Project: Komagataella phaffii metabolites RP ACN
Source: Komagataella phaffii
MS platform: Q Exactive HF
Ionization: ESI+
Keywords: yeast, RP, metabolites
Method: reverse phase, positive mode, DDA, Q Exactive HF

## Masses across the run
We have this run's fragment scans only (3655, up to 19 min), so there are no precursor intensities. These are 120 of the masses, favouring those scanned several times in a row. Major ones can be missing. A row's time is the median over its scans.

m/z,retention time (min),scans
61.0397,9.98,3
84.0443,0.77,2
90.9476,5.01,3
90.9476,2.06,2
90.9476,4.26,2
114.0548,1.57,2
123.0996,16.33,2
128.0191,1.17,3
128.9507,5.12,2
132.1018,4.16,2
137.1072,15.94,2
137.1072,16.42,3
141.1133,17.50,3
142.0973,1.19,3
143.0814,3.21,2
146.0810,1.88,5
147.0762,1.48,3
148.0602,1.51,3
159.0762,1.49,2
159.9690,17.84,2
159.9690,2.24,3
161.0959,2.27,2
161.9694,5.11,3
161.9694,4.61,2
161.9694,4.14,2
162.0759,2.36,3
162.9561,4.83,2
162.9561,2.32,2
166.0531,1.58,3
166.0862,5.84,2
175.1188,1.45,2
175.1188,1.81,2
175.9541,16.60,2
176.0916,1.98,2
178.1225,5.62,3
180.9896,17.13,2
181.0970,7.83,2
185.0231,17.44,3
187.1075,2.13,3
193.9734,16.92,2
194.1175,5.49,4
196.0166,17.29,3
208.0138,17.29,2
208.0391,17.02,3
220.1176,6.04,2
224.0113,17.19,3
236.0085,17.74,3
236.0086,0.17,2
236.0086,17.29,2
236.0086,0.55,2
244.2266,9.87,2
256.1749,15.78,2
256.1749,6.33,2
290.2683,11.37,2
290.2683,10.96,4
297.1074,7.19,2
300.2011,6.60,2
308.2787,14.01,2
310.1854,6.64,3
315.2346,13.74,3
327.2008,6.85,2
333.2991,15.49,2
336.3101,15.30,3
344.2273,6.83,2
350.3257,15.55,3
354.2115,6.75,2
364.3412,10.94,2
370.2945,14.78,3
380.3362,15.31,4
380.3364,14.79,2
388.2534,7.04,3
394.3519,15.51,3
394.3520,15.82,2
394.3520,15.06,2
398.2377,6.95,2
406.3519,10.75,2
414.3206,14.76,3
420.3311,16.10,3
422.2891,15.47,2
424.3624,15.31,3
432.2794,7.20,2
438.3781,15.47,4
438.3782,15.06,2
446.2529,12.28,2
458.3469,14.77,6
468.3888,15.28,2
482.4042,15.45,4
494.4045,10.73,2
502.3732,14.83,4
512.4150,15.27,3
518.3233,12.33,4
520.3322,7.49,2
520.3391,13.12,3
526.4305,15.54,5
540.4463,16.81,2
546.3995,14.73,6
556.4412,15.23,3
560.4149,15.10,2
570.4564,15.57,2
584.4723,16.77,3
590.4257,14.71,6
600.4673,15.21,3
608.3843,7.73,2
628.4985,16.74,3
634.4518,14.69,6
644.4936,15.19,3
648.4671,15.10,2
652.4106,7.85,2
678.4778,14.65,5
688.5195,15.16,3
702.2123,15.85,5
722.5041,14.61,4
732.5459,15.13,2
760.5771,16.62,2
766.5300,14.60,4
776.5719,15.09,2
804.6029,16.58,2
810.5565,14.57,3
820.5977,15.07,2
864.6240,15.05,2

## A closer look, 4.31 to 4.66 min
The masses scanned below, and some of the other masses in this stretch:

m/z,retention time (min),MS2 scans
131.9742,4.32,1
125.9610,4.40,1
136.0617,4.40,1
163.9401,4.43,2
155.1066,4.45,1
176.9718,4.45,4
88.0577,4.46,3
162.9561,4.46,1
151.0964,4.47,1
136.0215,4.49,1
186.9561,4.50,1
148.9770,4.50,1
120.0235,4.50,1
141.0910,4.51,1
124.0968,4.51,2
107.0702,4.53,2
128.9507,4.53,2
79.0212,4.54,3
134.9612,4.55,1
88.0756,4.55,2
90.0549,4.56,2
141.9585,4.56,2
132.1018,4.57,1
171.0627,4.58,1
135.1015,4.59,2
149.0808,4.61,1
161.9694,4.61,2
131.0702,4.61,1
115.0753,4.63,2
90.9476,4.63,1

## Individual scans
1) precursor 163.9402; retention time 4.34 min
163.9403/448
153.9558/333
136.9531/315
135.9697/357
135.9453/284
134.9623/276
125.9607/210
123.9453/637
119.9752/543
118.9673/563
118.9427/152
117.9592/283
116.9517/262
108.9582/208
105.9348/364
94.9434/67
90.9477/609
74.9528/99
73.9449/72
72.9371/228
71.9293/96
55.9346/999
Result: Likely inorganic or metal-containing ion. Confidence 0.80.

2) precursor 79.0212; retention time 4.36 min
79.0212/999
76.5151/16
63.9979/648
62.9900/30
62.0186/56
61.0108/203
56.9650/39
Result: [M+H]+ of C2H6OS, probably Dimethyl sulfoxide, C[S+](C)[O-]. Confidence 0.78.
Peak assignments:
- m/z 61.0108 C2H5S+ loss of H2O
- m/z 62.9900 CH3OS+ loss of CH4
- m/z 79.0212 C2H7OS+ precursor
Ranked candidates for C2H6OS [M+H]+:
- Dimethyl sulfoxide, C[S+](C)[O-] (0.78)
- other (0.22)

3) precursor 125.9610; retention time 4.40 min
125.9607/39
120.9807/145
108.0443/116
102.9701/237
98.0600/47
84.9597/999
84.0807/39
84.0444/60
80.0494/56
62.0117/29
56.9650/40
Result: Likely inorganic or metal-containing ion. Confidence 0.80.

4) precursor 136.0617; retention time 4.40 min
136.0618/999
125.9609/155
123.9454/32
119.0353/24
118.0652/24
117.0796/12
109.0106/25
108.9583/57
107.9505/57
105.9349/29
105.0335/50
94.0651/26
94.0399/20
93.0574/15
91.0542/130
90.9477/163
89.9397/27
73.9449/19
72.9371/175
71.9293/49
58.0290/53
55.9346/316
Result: Composition C5H6N5+; not identified further.

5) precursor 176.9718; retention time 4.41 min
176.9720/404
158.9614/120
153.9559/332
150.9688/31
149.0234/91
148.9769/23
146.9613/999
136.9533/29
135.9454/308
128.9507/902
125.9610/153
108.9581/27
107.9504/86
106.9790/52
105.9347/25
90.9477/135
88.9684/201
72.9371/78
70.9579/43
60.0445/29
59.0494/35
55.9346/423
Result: Likely inorganic or metal-containing ion. Confidence 0.80.

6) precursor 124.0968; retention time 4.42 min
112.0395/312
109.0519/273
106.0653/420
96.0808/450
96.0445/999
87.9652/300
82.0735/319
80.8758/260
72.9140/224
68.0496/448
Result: No formula scored well. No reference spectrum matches.

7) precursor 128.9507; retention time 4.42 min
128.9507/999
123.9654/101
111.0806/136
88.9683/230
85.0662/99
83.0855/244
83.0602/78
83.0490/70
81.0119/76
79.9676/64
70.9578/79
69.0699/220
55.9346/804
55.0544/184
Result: Probably not a sample metabolite as such: iron adduct ion, FeC2H3NO2+. Confidence 0.97.

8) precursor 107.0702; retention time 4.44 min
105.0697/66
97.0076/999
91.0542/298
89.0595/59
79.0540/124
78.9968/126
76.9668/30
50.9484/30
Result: C4H11O3+; most likely C4H10O3 as [M+H]+. No structure assigned. Some main peaks are unassigned, so the spectrum may be mixed.

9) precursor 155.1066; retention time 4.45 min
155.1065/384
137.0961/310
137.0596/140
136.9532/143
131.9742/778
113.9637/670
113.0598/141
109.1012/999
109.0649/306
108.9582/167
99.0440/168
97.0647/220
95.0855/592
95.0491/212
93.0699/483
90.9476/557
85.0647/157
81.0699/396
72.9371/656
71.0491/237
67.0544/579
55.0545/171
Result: C9H15O2+; most likely C9H14O2 as [M+H]+. No structure assigned. Confidence 0.85.
Peak assignments:
- m/z 55.0545 C4H7+
- m/z 67.0544 C5H7+ loss of C4H8O2
- m/z 71.0491 C4H7O+ loss of C5H8O
- m/z 81.0699 C6H9+ loss of C3H6O2
- m/z 85.0647 C5H9O+ loss of C4H6O
- m/z 93.0699 C7H9+ loss of C2H6O2
- m/z 95.0491 C6H7O+ loss of C3H8O
- m/z 95.0855 C7H11+ loss of C2H4O2
- m/z 97.0647 C6H9O+ loss of C3H6O
- m/z 99.0440 C5H7O2+ loss of C4H8
- m/z 109.0649 C7H9O+ loss of C2H6O
- m/z 109.1012 C8H13+ loss of CH2O2
- m/z 113.0598 C6H9O2+ loss of C3H6
- m/z 137.0961 C9H13O+ loss of H2O
- m/z 155.1065 C9H15O2+ precursor

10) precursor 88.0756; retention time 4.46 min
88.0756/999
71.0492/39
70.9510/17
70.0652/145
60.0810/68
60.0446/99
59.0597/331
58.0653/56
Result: C4H10NO+; most likely C4H9NO as [M+H]+. No structure assigned. Confidence 1.00.
Peak assignments:
- m/z 58.0653 C3H8N+ loss of CH2O
- m/z 60.0446 C2H6NO+ loss of C2H4
- m/z 60.0810 C3H10N+ loss of CO
- m/z 70.0652 C4H8N+ loss of H2O
- m/z 71.0492 C4H7O+ loss of NH3
- m/z 88.0756 C4H10NO+ precursor
Ranked candidates for C4H9NO [M+H]+:
- Butyramide, CCCC(N)=O (0.14)
- Isobutyramide, CC(C)C(N)=O (0.06)
- Morpholine, C1COCCN1 (0.05)
- 3-ethylaziridin-2-ol, CCC1NC1O (0.04)
- other (0.71)

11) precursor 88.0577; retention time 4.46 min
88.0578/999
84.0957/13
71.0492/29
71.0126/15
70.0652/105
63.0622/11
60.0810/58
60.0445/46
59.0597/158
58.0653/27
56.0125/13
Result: No formula scored well. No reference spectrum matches.

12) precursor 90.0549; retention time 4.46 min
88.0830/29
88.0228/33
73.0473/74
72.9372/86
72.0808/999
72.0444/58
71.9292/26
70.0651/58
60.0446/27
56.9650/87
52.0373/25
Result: Composition C3H8NO2+; not identified further.

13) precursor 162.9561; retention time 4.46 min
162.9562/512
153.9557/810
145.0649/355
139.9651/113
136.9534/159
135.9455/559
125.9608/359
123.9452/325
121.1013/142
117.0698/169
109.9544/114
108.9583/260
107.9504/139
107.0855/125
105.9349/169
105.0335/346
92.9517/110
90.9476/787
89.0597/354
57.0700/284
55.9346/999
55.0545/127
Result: Likely inorganic or metal-containing ion. Confidence 0.80.

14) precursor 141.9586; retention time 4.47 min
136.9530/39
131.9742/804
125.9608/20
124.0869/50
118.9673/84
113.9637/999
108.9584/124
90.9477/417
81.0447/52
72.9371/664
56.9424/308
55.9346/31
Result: Likely inorganic or metal-containing ion. Confidence 0.80.

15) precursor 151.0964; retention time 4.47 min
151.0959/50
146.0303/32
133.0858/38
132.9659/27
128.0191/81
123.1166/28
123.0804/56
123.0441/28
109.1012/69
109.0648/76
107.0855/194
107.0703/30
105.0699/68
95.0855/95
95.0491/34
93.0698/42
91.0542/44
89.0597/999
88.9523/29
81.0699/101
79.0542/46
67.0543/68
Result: Tentatively Triethylene glycol, OCCOCCOCCO (C6H14O4, [M+H]+). Confidence 0.67. Likely class: Organooxygen compounds.
Peak assignments:
- m/z 67.0543 C5H7+
- m/z 79.0542 C6H7+
- m/z 89.0597 C4H9O2+ loss of C2H6O2
- m/z 151.0959 C6H15O4+ precursor
Ranked candidates for C6H14O4 [M+H]+:
- Triethylene glycol, OCCOCCOCCO (0.67)
- other (0.33)

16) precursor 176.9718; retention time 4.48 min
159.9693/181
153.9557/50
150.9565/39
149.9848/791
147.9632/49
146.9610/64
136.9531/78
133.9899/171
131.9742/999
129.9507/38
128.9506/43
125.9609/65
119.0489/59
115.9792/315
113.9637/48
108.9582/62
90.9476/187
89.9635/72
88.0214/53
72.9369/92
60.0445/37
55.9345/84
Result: Likely inorganic or metal-containing ion. Confidence 0.80.

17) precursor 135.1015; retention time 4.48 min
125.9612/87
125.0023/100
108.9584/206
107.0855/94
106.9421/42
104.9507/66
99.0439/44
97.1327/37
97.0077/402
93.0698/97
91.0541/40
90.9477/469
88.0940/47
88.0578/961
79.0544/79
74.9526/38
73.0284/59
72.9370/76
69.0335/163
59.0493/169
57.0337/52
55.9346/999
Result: Composition C6H15O3+; not identified further. Another ion of the same compound would help confirm this. Some main peaks are unassigned, so the spectrum may be mixed.

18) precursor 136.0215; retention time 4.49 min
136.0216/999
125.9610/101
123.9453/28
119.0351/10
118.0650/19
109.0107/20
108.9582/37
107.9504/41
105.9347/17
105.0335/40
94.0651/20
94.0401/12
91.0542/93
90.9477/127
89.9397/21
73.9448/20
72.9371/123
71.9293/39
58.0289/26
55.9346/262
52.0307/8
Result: Likely inorganic or metal-containing ion. Confidence 0.80.

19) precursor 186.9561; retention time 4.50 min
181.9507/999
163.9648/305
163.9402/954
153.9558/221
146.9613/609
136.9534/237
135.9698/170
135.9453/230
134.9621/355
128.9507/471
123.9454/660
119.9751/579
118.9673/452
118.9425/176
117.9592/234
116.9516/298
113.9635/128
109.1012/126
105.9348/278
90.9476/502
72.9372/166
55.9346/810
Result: Likely inorganic or metal-containing ion. Confidence 0.80.

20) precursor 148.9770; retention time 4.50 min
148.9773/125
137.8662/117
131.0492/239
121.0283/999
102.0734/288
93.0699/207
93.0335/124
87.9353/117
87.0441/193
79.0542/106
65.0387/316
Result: No formula scored well. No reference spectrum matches.

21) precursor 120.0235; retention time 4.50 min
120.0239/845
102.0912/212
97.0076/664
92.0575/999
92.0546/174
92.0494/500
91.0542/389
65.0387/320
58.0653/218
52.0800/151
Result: No formula scored well. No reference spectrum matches.

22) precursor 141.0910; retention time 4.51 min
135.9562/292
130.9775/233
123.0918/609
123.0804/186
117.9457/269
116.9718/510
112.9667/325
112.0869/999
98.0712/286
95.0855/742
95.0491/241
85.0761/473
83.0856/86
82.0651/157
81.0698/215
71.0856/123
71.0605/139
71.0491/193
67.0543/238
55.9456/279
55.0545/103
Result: C8H13O2+; most likely C8H12O2 as [M+H]+. No structure assigned.

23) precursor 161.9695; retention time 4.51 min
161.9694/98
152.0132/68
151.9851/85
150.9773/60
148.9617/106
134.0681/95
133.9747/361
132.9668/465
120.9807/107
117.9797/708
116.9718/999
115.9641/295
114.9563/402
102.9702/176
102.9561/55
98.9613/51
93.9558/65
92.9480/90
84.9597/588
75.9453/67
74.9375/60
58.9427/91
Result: Likely inorganic or metal-containing ion. Confidence 0.80.

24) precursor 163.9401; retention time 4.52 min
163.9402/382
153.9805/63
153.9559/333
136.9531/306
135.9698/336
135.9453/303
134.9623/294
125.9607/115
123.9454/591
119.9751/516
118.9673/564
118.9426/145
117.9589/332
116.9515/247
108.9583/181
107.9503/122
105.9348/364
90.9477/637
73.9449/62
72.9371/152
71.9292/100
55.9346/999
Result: Likely inorganic or metal-containing ion. Confidence 0.80.

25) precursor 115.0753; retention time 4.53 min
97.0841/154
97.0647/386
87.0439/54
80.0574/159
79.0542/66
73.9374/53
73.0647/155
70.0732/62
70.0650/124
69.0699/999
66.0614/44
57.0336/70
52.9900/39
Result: Neutral losses: H2O to 97.0647, C2H2O to 73.0647, CH2O2 to 69.0699. Small ions: 97.0647 C6H9O+, 87.0439 C4H7O2+, 73.0647 C4H9O+, 70.0650 C4H8N+, 69.0699 C5H9+, 57.0336 C3H5O+. No formula scored well. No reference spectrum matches.

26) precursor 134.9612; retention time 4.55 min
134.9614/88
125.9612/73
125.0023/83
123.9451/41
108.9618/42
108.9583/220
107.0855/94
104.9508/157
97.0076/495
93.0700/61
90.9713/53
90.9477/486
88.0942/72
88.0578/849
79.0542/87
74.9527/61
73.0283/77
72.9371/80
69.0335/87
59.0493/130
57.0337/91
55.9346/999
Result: Probably not a sample metabolite as such: iron adduct ion, FeCH5NO3+. Confidence 0.97.

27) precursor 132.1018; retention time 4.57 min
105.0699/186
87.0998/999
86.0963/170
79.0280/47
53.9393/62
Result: C6H14NO2+; most likely C6H13NO2 as [M+H]+. No structure assigned. Some main peaks are unassigned, so the spectrum may be mixed.

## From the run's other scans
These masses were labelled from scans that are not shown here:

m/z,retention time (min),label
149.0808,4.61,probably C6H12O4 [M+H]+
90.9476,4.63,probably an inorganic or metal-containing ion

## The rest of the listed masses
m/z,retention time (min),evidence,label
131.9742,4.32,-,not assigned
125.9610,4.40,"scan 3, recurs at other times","probably an inorganic or metal-containing ion (perhaps background, or a peak's tail)"
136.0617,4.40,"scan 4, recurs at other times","probably C5H6N5+ (perhaps background, or a peak's tail)"
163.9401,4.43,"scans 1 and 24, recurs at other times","probably an inorganic or metal-containing ion (perhaps background, or a peak's tail)"
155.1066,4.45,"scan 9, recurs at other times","probably C9H14O2 [M+H]+ (perhaps background, or a peak's tail)"
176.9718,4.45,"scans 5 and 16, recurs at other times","probably an inorganic or metal-containing ion (perhaps background, or a peak's tail)"
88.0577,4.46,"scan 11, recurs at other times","not assigned (perhaps background, or a peak's tail)"
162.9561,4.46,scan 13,probably an inorganic or metal-containing ion
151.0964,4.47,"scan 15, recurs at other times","tentatively Triethylene glycol, C6H14O4 [M+H]+, usually a lab contaminant (perhaps background, or a peak's tail)"
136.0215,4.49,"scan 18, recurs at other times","probably an inorganic or metal-containing ion (perhaps background, or a peak's tail)"
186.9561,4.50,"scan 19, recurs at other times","probably an inorganic or metal-containing ion (perhaps background, or a peak's tail)"
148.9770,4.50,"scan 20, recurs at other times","not assigned (perhaps background, or a peak's tail)"
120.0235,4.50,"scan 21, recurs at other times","not assigned (perhaps background, or a peak's tail)"
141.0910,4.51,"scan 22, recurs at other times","probably C8H12O2 [M+H]+ (perhaps background, or a peak's tail)"
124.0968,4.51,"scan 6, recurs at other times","not assigned (perhaps background, or a peak's tail)"
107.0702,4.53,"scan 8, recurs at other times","probably C4H10O3 [M+H]+ (the spectrum may be mixed) (perhaps background, or a peak's tail)"
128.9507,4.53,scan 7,probably an iron adduct ion
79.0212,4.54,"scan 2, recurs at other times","likely Dimethyl sulfoxide, C2H6OS [M+H]+, usually a lab contaminant (perhaps background, or a peak's tail)"
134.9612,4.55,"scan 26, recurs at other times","probably an iron adduct ion (perhaps background, or a peak's tail)"
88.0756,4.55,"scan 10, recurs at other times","probably C4H9NO [M+H]+ (perhaps background, or a peak's tail)"
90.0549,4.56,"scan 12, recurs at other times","probably C3H8NO2+ (perhaps background, or a peak's tail)"
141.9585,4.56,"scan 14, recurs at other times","probably an inorganic or metal-containing ion (perhaps background, or a peak's tail)"
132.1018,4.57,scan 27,probably C6H13NO2 [M+H]+ (the spectrum may be mixed)
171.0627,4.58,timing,probably [M+Na]+ of the molecule that gives 149.0808 (C6H12O4)
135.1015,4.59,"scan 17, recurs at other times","probably C6H15O3+ (the spectrum may be mixed) (perhaps background, or a peak's tail)"
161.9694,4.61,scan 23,probably an inorganic or metal-containing ion
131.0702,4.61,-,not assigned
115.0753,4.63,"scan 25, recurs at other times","not assigned (perhaps background, or a peak's tail)"

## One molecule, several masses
- At 4.61 min, 2 masses probably come from one molecule, C6H12O4: 149.0808 [M+H]+ and 171.0627 [M+Na]+.